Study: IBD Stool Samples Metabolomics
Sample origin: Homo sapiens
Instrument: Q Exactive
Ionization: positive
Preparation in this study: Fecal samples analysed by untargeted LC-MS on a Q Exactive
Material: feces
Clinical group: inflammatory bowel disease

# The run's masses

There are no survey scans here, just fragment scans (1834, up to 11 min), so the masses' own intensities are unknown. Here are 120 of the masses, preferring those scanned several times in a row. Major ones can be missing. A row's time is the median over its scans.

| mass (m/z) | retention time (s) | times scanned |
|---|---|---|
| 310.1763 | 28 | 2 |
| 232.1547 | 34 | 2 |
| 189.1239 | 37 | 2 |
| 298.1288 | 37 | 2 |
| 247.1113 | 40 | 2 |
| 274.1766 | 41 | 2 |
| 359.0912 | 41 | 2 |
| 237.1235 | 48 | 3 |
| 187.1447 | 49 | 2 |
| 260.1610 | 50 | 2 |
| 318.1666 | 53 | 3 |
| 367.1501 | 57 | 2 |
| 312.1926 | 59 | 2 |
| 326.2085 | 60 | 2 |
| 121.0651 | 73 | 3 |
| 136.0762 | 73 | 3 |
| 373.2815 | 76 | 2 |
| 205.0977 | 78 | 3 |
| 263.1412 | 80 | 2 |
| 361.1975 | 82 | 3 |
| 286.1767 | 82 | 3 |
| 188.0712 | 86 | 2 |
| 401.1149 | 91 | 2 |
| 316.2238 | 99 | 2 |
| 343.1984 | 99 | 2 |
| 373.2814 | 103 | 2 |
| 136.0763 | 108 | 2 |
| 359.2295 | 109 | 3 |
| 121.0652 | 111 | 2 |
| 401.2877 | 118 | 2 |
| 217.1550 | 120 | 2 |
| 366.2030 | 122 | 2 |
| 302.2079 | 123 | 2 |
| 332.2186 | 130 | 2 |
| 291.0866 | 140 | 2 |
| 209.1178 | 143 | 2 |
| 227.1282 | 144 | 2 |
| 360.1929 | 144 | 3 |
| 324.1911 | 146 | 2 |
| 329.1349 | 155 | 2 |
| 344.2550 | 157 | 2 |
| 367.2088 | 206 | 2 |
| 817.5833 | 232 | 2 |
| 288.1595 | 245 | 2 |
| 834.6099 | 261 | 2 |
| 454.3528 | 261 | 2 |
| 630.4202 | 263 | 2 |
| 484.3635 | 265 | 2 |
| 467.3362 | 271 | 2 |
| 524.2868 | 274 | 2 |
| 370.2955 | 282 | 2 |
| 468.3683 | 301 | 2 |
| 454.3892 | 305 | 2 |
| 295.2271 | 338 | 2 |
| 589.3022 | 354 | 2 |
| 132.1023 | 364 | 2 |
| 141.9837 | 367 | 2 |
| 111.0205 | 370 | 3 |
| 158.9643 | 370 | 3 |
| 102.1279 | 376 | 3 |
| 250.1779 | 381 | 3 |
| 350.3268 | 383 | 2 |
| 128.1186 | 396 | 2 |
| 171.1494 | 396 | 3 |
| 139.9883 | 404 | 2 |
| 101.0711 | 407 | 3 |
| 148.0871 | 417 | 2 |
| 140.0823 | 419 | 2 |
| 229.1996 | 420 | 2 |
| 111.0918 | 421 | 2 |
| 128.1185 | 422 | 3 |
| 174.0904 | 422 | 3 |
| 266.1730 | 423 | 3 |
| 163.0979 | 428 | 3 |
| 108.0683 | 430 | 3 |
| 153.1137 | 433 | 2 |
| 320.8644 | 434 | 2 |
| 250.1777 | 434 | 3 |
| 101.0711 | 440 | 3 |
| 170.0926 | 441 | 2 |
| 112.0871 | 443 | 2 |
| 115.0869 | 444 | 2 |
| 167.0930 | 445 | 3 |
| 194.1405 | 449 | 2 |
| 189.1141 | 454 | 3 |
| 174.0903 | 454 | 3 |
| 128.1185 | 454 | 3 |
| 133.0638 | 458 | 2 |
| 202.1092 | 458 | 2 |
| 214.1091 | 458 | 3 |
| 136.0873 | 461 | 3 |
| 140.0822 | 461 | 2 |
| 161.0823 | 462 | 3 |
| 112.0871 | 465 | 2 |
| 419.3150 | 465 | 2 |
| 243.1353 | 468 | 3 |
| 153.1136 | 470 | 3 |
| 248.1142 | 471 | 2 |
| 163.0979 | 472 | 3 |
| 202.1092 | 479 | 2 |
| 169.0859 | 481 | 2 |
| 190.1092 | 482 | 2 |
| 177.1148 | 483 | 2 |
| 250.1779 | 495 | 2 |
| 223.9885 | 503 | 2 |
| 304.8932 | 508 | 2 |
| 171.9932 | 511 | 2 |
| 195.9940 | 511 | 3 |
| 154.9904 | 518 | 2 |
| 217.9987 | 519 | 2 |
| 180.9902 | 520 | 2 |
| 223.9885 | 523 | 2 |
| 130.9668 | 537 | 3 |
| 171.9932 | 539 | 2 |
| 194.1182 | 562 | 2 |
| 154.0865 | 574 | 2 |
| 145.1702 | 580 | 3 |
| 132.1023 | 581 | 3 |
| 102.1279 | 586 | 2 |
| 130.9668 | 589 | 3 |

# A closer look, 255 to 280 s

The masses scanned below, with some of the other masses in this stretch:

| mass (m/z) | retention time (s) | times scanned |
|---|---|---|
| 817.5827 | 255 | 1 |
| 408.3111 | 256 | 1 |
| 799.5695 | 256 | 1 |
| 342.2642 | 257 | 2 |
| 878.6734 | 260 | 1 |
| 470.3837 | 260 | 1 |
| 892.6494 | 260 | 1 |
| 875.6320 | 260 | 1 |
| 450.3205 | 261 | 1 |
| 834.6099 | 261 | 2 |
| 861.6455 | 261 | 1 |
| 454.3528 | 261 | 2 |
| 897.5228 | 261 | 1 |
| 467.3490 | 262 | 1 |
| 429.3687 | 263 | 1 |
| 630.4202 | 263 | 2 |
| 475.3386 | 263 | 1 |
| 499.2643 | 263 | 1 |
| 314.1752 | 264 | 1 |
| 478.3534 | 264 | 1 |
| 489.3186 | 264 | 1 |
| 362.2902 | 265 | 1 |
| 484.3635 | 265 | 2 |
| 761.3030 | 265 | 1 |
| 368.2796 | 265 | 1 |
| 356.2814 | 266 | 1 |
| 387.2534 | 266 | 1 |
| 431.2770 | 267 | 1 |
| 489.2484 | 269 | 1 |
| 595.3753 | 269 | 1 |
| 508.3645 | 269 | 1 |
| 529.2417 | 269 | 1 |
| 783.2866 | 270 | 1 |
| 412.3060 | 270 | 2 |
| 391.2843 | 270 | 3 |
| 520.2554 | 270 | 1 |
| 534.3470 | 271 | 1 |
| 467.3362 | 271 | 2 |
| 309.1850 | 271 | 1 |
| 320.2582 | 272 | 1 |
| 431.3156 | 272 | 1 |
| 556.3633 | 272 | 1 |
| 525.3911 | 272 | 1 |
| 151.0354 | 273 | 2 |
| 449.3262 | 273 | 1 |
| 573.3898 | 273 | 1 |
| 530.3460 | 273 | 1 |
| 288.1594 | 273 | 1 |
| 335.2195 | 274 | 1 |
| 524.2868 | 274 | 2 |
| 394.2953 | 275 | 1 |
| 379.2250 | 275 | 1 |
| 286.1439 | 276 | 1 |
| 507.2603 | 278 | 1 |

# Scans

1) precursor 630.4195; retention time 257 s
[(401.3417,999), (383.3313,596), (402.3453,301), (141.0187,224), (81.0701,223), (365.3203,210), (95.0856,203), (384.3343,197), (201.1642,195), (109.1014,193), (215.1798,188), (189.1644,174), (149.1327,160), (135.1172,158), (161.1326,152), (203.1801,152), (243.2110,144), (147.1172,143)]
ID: Likely formula C33H56O10 ([M+NH4]+, ion C33H60NO10+). Likely class: Steroids and steroid derivatives.
Peak formulas, by exact mass: 81.0701 C6H9+ | 95.0856 C7H11+ | 109.1014 C8H13+ | 135.1172 C10H15+ | 141.0187 C6H5O4+ | 147.1172 C11H15+ | 149.1327 C11H17+ | 161.1326 C12H17+ | 189.1644 C14H21+ | 201.1642 C15H21+ | 203.1801 C15H23+ | 215.1798 C16H23+ | 243.2110 C18H27+ | 401.3417 C27H45O2+

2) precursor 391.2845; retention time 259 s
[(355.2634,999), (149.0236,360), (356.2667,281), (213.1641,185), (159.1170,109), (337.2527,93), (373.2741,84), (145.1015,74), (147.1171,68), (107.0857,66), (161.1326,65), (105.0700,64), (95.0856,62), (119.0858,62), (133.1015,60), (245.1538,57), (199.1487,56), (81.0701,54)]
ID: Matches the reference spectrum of cholic acid. Formula C24H40O5, ion [M+H-H2O]+, structure CC(CCC(=O)O)C1CCC2C3C(O)CC4CC(O)CCC4(C)C3CC(O)C12C. Could also be CC(CCC(=O)O)C1CCC2(O)C3C(O)CC4CC(O)CCC4(C)C3CCC12C. Belongs to Lipids and lipid-like molecules / Steroids and steroid derivatives.
Peak formulas, by exact mass: 81.0701 C6H9+ | 95.0856 C7H11+ | 105.0700 C8H9+ | 107.0857 C8H11+ | 119.0858 C9H11+ | 133.1015 C10H13+ | 145.1015 C11H13+ | 147.1171 C11H15+ | 149.0236 C8H5O3+ | 159.1170 C12H15+ | 161.1326 C12H17+ | 199.1487 C15H19+ | 213.1641 C16H21+ | 245.1538 C16H21O2+ | 337.2527 C24H33O+ (loss of 3 H2O) | 355.2634 C24H35O2+ (loss of 2 H2O) | 373.2741 C24H37O3+ (loss of H2O)

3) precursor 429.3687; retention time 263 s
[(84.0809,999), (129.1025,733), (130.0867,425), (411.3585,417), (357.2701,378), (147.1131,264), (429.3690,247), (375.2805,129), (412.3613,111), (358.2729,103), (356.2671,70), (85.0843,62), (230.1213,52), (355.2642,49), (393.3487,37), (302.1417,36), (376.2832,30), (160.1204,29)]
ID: Tentatively 6-amino-2-(12-hydroxyoctadecanoylamino)hexanoic acid, CCCCCCC(O)CCCCCCCCCCC(=O)NC(CCCCN)C(=O)O or a related isomer (C24H48N2O4, [M+H]+). Likely class: Carboxylic acids and derivatives.
Candidates for C24H48N2O4 [M+H]+, with the chance of each: 6-amino-2-(12-hydroxyoctadecanoylamino)hexanoic acid, CCCCCCC(O)CCCCCCCCCCC(=O)NC(CCCCN)C(=O)O 0.25 | CCCCCCC(O)CCCCCCCCCCC(=O)NCCCCC(N)C(=O)O (in silico) 0.03 | none of these 0.72
Peak formulas, by exact mass: 84.0809 C5H10N+ | 129.1025 C6H13N2O+ | 130.0867 C6H12NO2+ | 147.1131 C6H15N2O2+ | 411.3585 C24H47N2O3+ (loss of H2O) | 429.3690 C24H49N2O4+ precursor

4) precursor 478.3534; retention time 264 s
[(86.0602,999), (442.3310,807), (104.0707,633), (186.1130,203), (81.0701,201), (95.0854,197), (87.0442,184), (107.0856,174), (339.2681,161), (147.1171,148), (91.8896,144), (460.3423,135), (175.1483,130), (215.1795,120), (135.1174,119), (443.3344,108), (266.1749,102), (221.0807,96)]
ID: Likely formula C28H47NO5 ([M+H]+, ion C28H48NO5+). Likely class: Steroids and steroid derivatives.
Candidates for C28H47NO5 [M+H]+, with the chance of each: CC(CCC(=O)NCCCC(=O)O)C1CCC2C3CCC4CC(O)CCC4(C)C3CC(O)C12C (in silico) 0.12 | none of these 0.88
Peak formulas, by exact mass: 81.0701 C6H9+ | 86.0602 C4H8NO+ | 87.0442 C4H7O2+ | 95.0854 C7H11+ | 104.0707 C4H10NO2+ | 107.0856 C8H11+ | 135.1174 C10H15+ | 147.1171 C11H15+ | 175.1483 C13H19+ | 186.1130 C9H16NO3+ | 215.1795 C16H23+ | 221.0807 C12H13O4+ | 266.1749 C15H24NO3+ | 442.3310 C28H44NO3+ (loss of 2 H2O) | 460.3423 C28H46NO4+ (loss of H2O)

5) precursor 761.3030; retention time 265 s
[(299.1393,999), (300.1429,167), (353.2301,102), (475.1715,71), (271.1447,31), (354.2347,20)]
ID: Tentatively Bilirubin glucuronide, C=CC1=C(C)C(=Cc2[nH]c(Cc3[nH]c(C=C4NC(=O)C(C)=C4C=C)c(C)c3CCC(=O)O)c(CCC(=O)OC3OC(C(=O)O)C(O)C(O)C3O)c2C)NC1=O or a related isomer (C39H44N4O12, [M+H]+).
Candidates for C39H44N4O12 [M+H]+, with the chance of each: Bilirubin glucuronide, C=CC1=C(C)C(=Cc2[nH]c(Cc3[nH]c(C=C4NC(=O)C(C)=C4C=C)c(C)c3CCC(=O)O)c(CCC(=O)OC3OC(C(=O)O)C(O)C(O)C3O)c2C)NC1=O 0.23 | mono(glucosyluronic acid)bilirubin, C=CC1=C(C)C(=Cc2[nH]c(Cc3[nH]c(C=C4NC(=O)C(C)=C4C=C)c(C)c3CCC(=O)OC3OC(C(=O)O)C(O)C(O)C3O)c(CCC(=O)O)c2C)NC1=O 0.21 | C=CC1=C(C)C(=Cc2[nH]c(Cc3[nH]c(C=C4NC(=O)C(C)=C4C=C)c(C)c3CCC(=O)O)c(CCC(=O)OC3C(O)C(O)OC(C(=O)O)C3O)c2C)NC1=O 0.03 | C=CC1=C(C)C(=Cc2[nH]c(Cc3[nH]c(C=C4NC(=O)C(C)=C4C=C)c(C)c3CCC(=O)O)c(CCC(=O)OC3C(O)OC(C(=O)O)C(O)C3O)c2C)NC1=O 0.03 | none of these 0.50
Peak formulas, by exact mass: 299.1393 C17H19N2O3+ | 353.2301 C15H33N2O7+ | 475.1715 C23H27N2O9+

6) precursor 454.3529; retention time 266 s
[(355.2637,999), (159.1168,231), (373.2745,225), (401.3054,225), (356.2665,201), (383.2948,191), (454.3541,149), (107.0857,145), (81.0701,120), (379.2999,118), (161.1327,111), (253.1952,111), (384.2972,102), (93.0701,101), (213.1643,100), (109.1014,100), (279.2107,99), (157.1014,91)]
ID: Likely formula C26H44O5 ([M+NH4]+, ion C26H48NO5+). Likely class: Steroids and steroid derivatives.
Candidates for C26H44O5 [M+NH4]+, with the chance of each: CCOC1CCC2(C)C(C1)CC(O)C1C2CC(O)C2(C)C(C(C)CCC(=O)O)CCC12 0.10 | CCOC1CC2CC(O)CCC2(C)C2CC(O)C3(C)C(C(C)CCC(=O)O)CCC3C12 0.07 | CCOC(=O)CCC(C)C1CCC2C3C(O)C(O)C4CC(O)CCC4(C)C3CCC12C 0.07 | CCC1C(O)C2C3CCC(C(C)CCC(=O)O)C3(C)CC(O)C2C2(C)CCC(O)CC12 0.07 | CCOC(=O)CCC(C)C1CCC2C3C(O)CC4CC(O)CCC4(C)C3CC(O)C12C 0.06 | none of these 0.63
Peak formulas, by exact mass: 81.0701 C6H9+ | 93.0701 C7H9+ | 107.0857 C8H11+ | 109.1014 C8H13+ | 157.1014 C12H13+ | 159.1168 C12H15+ | 161.1327 C12H17+ | 213.1643 C16H21+ | 355.2637 C24H35O2+ | 373.2745 C24H37O3+ | 383.2948 C26H39O2+ | 401.3054 C26H41O3+ (loss of 2 H2O + NH3) | 454.3541 C26H48NO5+ precursor

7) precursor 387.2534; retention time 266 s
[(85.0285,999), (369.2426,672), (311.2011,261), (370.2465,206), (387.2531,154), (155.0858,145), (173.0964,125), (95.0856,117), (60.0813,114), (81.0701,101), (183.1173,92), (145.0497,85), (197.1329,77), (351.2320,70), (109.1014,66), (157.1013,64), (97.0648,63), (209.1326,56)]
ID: The ion is C24H35O4+. Likely class: Steroids and steroid derivatives.
Peak formulas, by exact mass: 81.0701 C6H9+ | 85.0285 C4H5O2+ | 95.0856 C7H11+ | 97.0648 C6H9O+ | 109.1014 C8H13+ | 145.0497 C6H9O4+ | 155.0858 C12H11+ | 157.1013 C12H13+ | 173.0964 C12H13O+ | 183.1173 C14H15+ | 197.1329 C15H17+ | 209.1326 C16H17+ | 311.2011 C21H27O2+ (loss of C3H8O2) | 351.2320 C24H31O2+ (loss of 2 H2O) | 369.2426 C24H33O3+ (loss of H2O) | 387.2531 C24H35O4+ precursor

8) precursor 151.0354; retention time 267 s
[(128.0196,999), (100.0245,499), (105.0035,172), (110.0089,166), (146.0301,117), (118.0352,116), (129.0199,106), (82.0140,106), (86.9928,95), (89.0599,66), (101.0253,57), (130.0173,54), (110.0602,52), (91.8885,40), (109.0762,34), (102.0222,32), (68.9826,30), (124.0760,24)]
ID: Reads as magnesium adduct ion (MgC5H7N2O2+).

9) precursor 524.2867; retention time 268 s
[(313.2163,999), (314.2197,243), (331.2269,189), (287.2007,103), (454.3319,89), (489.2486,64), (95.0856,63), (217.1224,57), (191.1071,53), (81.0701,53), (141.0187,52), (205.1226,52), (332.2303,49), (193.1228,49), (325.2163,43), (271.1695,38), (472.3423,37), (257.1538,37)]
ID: Likely formula C27H38O9 ([M+NH4]+, ion C27H42NO9+).
Peak formulas, by exact mass: 81.0701 C6H9+ | 95.0856 C7H11+ | 141.0187 C6H5O4+ | 191.1071 C12H15O2+ | 193.1228 C12H17O2+ | 205.1226 C13H17O2+ | 217.1224 C14H17O2+ | 287.2007 C19H27O2+ | 313.2163 C21H29O2+ | 325.2163 C22H29O2+ | 331.2269 C21H31O3+ | 489.2486 C27H37O8+ (loss of H2O + NH3)

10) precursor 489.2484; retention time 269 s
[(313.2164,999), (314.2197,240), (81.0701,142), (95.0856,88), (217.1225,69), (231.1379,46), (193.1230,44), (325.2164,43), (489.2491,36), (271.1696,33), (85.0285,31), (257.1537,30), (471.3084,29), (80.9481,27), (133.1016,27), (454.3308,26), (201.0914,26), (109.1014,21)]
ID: Tentative composition C27H37O8+.
Peak formulas, by exact mass: 81.0701 C6H9+ | 95.0856 C7H11+ | 193.1230 C12H17O2+ | 217.1225 C14H17O2+ | 231.1379 C15H19O2+ | 313.2164 C21H29O2+ | 325.2164 C22H29O2+ | 489.2491 C27H37O8+ precursor

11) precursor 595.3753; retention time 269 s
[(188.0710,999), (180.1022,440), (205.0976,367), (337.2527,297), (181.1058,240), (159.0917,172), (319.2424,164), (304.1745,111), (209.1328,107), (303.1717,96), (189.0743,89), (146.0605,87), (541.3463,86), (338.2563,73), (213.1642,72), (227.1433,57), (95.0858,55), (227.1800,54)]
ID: Formula C35H50N2O6, ion [M+H]+. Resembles Trp-CA (CC(CCC(=O)NC(Cc1c[nH]c2ccccc12)C(=O)O)C1CCC2C3C(O)CC4CC(O)CCC4(C)C3CC(O)C12C) but not peak for peak; possibly an isomer.
Peak formulas, by exact mass: 146.0605 C9H8NO+ | 159.0917 C10H11N2+ | 188.0710 C11H10NO2+ | 205.0976 C11H13N2O2+ | 209.1328 C16H17+ | 213.1642 C16H21+ | 227.1433 C16H19O+ | 227.1800 C17H23+ | 319.2424 C24H31+ | 337.2527 C24H33O+

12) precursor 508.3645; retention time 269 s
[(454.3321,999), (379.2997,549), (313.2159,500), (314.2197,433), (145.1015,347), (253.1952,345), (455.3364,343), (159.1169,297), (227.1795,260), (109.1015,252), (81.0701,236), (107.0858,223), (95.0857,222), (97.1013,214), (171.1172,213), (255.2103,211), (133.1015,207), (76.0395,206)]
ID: Likely formula C29H49NO6 ([M+H]+, ion C29H50NO6+). Likely class: Steroids and steroid derivatives.
Candidates for C29H49NO6 [M+H]+, with the chance of each: CC(CCCC(C)C1CCC2C3C(O)CC4CC(O)CCC4(C)C3CC(O)C12C)C(=O)NCC(=O)O (in silico) 0.12 | none of these 0.88
Peak formulas, by exact mass: 76.0395 C2H6NO2+ | 81.0701 C6H9+ | 95.0857 C7H11+ | 97.1013 C7H13+ | 107.0858 C8H11+ | 109.1015 C8H13+ | 133.1015 C10H13+ | 145.1015 C11H13+ | 159.1169 C12H15+ | 171.1172 C13H15+ | 227.1795 C17H23+ | 253.1952 C19H25+ | 255.2103 C19H27+ | 379.2997 C27H39O+ | 454.3321 C29H44NO3+ (loss of 3 H2O)

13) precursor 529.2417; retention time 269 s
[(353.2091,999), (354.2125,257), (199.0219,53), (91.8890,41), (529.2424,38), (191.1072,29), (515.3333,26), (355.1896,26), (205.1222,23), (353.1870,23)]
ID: Appears at about the same time as scan 9, and together they fit one molecule, C27H38O9, as [M+NH4]+ there and [M+Na]+ here. That would make the ion C27H38NaO9+.
Candidates for C27H38O9 [M+Na]+, with the chance of each: 11-Hydroxyprogesterone 11-glucuronide, CC(=O)C1CCC2C3CCC4=CC(=O)CCC4(C)C3C(OC3OC(C(=O)O)C(O)C(O)C3O)CC12C 0.18 | none of these 0.82
Peak formulas, by exact mass: 199.0219 C6H8NaO6+ | 353.2091 C21H30NaO3+ | 529.2424 C27H38NaO9+ precursor

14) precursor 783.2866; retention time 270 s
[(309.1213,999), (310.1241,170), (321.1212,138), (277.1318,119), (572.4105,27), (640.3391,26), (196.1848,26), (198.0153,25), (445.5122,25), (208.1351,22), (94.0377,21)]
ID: Elutes with scan 5, and the two masses fit one molecule, C39H44N4O12, as [M+H]+ there and [M+Na]+ here. The ion is then C39H44N4NaO12+.
Candidates for C39H44N4O12 [M+Na]+, with the chance of each: Bilirubin glucuronide, C=CC1=C(C)C(=Cc2[nH]c(Cc3[nH]c(C=C4NC(=O)C(C)=C4C=C)c(C)c3CCC(=O)O)c(CCC(=O)OC3OC(C(=O)O)C(O)C(O)C3O)c2C)NC1=O 0.24 | mono(glucosyluronic acid)bilirubin, C=CC1=C(C)C(=Cc2[nH]c(Cc3[nH]c(C=C4NC(=O)C(C)=C4C=C)c(C)c3CCC(=O)OC3OC(C(=O)O)C(O)C(O)C3O)c(CCC(=O)O)c2C)NC1=O 0.20 | none of these 0.56
Peak formulas, by exact mass: 277.1318 C16H18N2NaO+

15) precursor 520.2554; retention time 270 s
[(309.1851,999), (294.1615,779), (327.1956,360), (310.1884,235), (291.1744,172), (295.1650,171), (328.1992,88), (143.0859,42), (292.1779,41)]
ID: Unassigned.

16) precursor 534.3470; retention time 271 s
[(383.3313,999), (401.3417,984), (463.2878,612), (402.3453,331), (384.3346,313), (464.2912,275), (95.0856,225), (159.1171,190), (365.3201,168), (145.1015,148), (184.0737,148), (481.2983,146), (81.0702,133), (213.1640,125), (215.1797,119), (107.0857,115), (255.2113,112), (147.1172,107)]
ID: Likely formula C27H48O7S ([M+NH4]+, ion C27H52NO7S+).

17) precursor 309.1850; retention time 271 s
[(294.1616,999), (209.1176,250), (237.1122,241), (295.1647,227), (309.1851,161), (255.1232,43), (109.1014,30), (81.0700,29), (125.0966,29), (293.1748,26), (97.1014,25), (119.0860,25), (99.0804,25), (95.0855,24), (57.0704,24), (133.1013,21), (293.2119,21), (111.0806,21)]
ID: Tentative composition C21H25O2+.
Peak formulas, by exact mass: 294.1616 C20H22O2+• | 309.1851 C21H25O2+ precursor

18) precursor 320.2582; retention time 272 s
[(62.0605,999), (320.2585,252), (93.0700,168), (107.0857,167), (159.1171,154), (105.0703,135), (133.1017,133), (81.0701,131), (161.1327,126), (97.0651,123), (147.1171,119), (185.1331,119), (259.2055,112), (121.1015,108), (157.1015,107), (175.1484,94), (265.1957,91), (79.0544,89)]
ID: [M+H]+ of NAE 18:4, C20H33NO2 (rule-based lipid annotation).
Peak formulas, by exact mass: 62.0605 C2H8NO+ | 79.0544 C6H7+ | 81.0701 C6H9+ | 93.0700 C7H9+ | 97.0651 C6H9O+ | 105.0703 C8H9+ | 107.0857 C8H11+ | 121.1015 C9H13+ | 133.1017 C10H13+ | 147.1171 C11H15+ | 157.1015 C12H13+ | 159.1171 C12H15+ | 161.1327 C12H17+ | 175.1484 C13H19+ | 259.2055 C18H27O+ (loss of C2H7NO) | 320.2585 C20H34NO2+ precursor

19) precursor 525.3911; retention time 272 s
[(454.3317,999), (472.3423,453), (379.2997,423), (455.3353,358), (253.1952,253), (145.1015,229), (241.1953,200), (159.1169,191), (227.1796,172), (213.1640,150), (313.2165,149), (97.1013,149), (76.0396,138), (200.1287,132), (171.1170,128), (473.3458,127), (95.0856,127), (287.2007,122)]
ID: Appears at about the same time as scan 12, and the two masses fit one molecule, C29H49NO6, as [M+H]+ there and [M+NH4]+ here. The ion is then C29H53N2O6+.
Candidates for C29H49NO6 [M+NH4]+, with the chance of each: CC(CCCC(C)C1CCC2C3C(O)CC4CC(O)CCC4(C)C3CC(O)C12C)C(=O)NCC(=O)O (in silico) 0.13 | none of these 0.87
Peak formulas, by exact mass: 76.0396 C2H6NO2+ | 95.0856 C7H11+ | 97.1013 C7H13+ | 145.1015 C11H13+ | 159.1169 C12H15+ | 171.1170 C13H15+ | 200.1287 C10H18NO3+ | 213.1640 C16H21+ | 227.1796 C17H23+ | 241.1953 C18H25+ | 253.1952 C19H25+ | 287.2007 C19H27O2+ | 379.2997 C27H39O+ | 454.3317 C29H44NO3+ | 472.3423 C29H46NO4+ (loss of 2 H2O + NH3)

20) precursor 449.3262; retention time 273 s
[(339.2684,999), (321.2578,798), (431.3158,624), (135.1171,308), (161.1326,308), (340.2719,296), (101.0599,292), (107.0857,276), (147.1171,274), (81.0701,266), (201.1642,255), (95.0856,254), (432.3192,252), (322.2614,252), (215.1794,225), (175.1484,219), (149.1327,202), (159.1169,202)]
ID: The ion is C27H45O5+. Likely class: Steroids and steroid derivatives.
Peak formulas, by exact mass: 81.0701 C6H9+ | 95.0856 C7H11+ | 101.0599 C5H9O2+ | 107.0857 C8H11+ | 135.1171 C10H15+ | 147.1171 C11H15+ | 149.1327 C11H17+ | 159.1169 C12H15+ | 161.1326 C12H17+ | 175.1484 C13H19+ | 201.1642 C15H21+ | 215.1794 C16H23+ | 321.2578 C24H33+ | 339.2684 C24H35O+ | 431.3158 C27H43O4+ (loss of H2O)

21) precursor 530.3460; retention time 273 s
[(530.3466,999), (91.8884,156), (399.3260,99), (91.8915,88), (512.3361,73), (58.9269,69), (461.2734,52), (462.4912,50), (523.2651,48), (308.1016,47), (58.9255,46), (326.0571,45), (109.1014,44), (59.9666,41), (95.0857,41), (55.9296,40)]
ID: Comes out with scan 12, and the two masses fit one molecule, C29H49NO6, as [M+H]+ there and [M+Na]+ here. So this ion is probably C29H49NNaO6+.

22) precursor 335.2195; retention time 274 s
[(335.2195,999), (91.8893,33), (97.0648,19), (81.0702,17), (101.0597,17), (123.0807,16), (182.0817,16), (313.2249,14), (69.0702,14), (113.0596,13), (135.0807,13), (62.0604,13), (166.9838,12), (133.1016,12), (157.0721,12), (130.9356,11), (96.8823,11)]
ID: Tentative composition C18H32NaO4+. A better scan would help confirm this.
Peak formulas, by exact mass: 69.0702 C5H9+ | 81.0702 C6H9+ | 97.0648 C6H9O+ | 101.0597 C5H9O2+ | 113.0596 C6H9O2+ | 123.0807 C8H11O+ | 133.1016 C10H13+ | 135.0807 C9H11O+ | 335.2195 C18H32NaO4+ precursor

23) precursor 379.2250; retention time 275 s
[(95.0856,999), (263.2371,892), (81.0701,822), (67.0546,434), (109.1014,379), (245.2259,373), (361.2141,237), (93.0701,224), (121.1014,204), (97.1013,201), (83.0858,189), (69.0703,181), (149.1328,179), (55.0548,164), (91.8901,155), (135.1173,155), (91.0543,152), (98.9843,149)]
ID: Tentative composition C20H36KO4+. Another ion of the same compound would help confirm this.
Peak formulas, by exact mass: 55.0548 C4H7+ | 67.0546 C5H7+ | 69.0703 C5H9+ | 81.0701 C6H9+ | 83.0858 C6H11+ | 91.0543 C7H7+ | 93.0701 C7H9+ | 95.0856 C7H11+ | 97.1013 C7H13+ | 98.9843 C2H4KO2+ | 109.1014 C8H13+ | 121.1014 C9H13+ | 135.1173 C10H15+ | 149.1328 C11H17+ | 245.2259 C18H29+ | 263.2371 C18H31O+ | 361.2141 C20H34KO3+ (loss of H2O)

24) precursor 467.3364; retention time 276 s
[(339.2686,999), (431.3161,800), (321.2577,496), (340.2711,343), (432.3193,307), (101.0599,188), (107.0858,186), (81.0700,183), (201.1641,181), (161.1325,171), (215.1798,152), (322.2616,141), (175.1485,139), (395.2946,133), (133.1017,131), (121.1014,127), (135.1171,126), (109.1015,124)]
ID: Likely formula C27H46O6 ([M+H]+, ion C27H47O6+). Likely class: Steroids and steroid derivatives.
Candidates for C27H46O6 [M+H]+, with the chance of each: CC(CCC(=O)OCC(O)CO)C1CCC2C3C(O)CC4CC(O)CCC4(C)C3CCC12C (in silico) 0.07 | CC(CCC(=O)OCC(O)CO)C1CCC2C3CC(O)C4CC(O)CCC4(C)C3CCC12C (in silico) 0.05 | none of these 0.88
Peak formulas, by exact mass: 81.0700 C6H9+ | 101.0599 C5H9O2+ | 107.0858 C8H11+ | 109.1015 C8H13+ | 121.1014 C9H13+ | 133.1017 C10H13+ | 135.1171 C10H15+ | 161.1325 C12H17+ | 175.1485 C13H19+ | 201.1641 C15H21+ | 215.1798 C16H23+ | 321.2577 C24H33+ | 339.2686 C24H35O+ | 395.2946 C27H39O2+ | 431.3161 C27H43O4+ (loss of 2 H2O)

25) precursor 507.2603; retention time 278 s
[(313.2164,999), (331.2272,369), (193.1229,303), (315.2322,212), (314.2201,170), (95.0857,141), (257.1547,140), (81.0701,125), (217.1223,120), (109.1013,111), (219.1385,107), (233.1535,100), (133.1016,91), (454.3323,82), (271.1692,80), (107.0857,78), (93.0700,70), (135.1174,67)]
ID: Appears at about the same time as scan 9, and together they fit one molecule, C27H38O9, as [M+NH4]+ there and [M+H]+ here. The ion is then C27H39O9+.
Peak formulas, by exact mass: 81.0701 C6H9+ | 93.0700 C7H9+ | 95.0857 C7H11+ | 107.0857 C8H11+ | 109.1013 C8H13+ | 133.1016 C10H13+ | 135.1174 C10H15+ | 193.1229 C12H17O2+ | 217.1223 C14H17O2+ | 219.1385 C14H19O2+ | 233.1535 C15H21O2+ | 257.1547 C17H21O2+ | 271.1692 C18H23O2+ | 313.2164 C21H29O2+ | 315.2322 C21H31O2+ | 331.2272 C21H31O3+

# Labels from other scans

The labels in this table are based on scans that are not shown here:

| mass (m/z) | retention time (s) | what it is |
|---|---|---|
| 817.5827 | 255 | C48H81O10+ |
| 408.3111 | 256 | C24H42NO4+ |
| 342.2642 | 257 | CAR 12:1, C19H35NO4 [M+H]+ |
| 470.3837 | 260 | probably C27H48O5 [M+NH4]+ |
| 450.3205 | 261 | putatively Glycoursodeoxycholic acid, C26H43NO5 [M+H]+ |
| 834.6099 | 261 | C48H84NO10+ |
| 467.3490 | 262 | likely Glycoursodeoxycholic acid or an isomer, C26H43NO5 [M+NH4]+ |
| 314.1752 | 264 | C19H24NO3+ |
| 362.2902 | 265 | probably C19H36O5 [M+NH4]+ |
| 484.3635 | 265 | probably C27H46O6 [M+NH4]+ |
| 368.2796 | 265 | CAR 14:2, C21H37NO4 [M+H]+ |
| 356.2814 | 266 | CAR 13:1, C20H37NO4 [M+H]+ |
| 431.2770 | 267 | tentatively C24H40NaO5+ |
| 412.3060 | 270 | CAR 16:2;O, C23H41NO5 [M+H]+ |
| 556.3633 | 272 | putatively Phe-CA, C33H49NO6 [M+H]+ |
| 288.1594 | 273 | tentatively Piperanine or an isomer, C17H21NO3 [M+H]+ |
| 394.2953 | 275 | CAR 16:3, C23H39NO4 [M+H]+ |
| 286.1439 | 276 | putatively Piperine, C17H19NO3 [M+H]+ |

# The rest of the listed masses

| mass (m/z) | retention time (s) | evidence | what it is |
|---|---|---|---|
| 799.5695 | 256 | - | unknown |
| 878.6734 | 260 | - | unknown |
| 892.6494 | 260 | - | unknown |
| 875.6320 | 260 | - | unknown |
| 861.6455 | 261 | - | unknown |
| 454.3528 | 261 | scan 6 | probably C26H44O5 [M+NH4]+ |
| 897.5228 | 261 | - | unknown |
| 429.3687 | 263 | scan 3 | tentatively 6-amino-2-(12-hydroxyoctadecanoylamino)hexanoic acid or an isomer, C24H48N2O4 [M+H]+ |
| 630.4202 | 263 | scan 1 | probably C33H56O10 [M+NH4]+ |
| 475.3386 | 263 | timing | probably [M+Na]+ of the molecule that gives 470.3837 (C27H48O5) |
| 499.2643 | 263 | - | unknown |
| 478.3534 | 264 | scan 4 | probably C28H47NO5 [M+H]+ |
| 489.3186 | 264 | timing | probably [M+Na]+ of the molecule that gives 484.3635 (C27H46O6) |
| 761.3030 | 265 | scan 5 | tentatively Bilirubin glucuronide or an isomer, C39H44N4O12 [M+H]+ |
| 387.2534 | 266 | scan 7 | C24H35O4+ |
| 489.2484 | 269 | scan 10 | tentatively C27H37O8+ |
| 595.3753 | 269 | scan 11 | tentatively Trp-CA or an isomer, C35H50N2O6 [M+H]+ |
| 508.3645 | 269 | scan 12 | probably C29H49NO6 [M+H]+ |
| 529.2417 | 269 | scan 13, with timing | probably [M+Na]+ of the molecule that gives 524.2868 (C27H38O9) |
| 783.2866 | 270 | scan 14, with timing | probably [M+Na]+ of the molecule that gives 761.3030 (tentatively Bilirubin glucuronide or an isomer) |
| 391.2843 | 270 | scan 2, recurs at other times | putatively cholic acid or an isomer, C24H40O5 [M+H-H2O]+ (perhaps background, or a peak's tail) |
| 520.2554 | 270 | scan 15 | unknown |
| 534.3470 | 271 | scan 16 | probably C27H48O7S [M+NH4]+ |
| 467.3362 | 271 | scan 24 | probably C27H46O6 [M+H]+ |
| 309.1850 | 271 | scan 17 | tentatively C21H25O2+ |
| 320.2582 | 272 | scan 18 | NAE 18:4, C20H33NO2 [M+H]+ |
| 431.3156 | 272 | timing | probably [M+H-2H2O]+ of the molecule that gives 467.3362 (C27H46O6) |
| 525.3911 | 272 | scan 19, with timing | probably [M+NH4]+ of the molecule that gives 508.3645 (C29H49NO6) |
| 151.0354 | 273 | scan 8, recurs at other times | probably a magnesium adduct ion (perhaps background, or a peak's tail) |
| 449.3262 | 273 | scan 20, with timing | probably [M+H-H2O]+ of the molecule that gives 467.3362 (C27H46O6) |
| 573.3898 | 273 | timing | probably [M+NH4]+ of the molecule that gives 556.3633 (putatively Phe-CA) |
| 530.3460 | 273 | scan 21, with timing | probably [M+Na]+ of the molecule that gives 508.3645 (C29H49NO6) |
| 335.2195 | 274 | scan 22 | tentatively C18H32NaO4+ |
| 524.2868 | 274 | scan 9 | probably C27H38O9 [M+NH4]+ |
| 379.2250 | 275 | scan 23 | tentatively C20H36KO4+ |
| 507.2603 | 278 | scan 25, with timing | probably [M+H]+ of the molecule that gives 524.2868 (C27H38O9) |

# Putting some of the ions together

- At 260 s, 2 masses probably come from one molecule, C27H48O5: 470.3837 [M+NH4]+ and 475.3386 [M+Na]+.
- At 265 s, 2 masses probably come from one molecule, C27H46O6: 484.3635 [M+NH4]+ and 489.3186 [M+Na]+.
- At 265 s, 2 masses probably come from one molecule, tentatively Bilirubin glucuronide or an isomer (C39H44N4O12): 761.3030 [M+H]+ and 783.2866 [M+Na]+.
- At 269 s, 3 masses probably come from one molecule, C29H49NO6: 508.3645 [M+H]+, 530.3460 [M+Na]+ and 525.3911 [M+NH4]+.
- At 271 s, 3 masses probably come from one molecule, C27H46O6: 467.3362 [M+H]+, 449.3262 [M+H-H2O]+ and 431.3156 [M+H-2H2O]+.
- At 272 s, 2 masses probably come from one molecule, putatively Phe-CA (C33H49NO6): 556.3633 [M+H]+ and 573.3898 [M+NH4]+.
- At 274 s, 3 masses probably come from one molecule, C27H38O9: 524.2868 [M+NH4]+, 507.2603 [M+H]+ and 529.2417 [M+Na]+.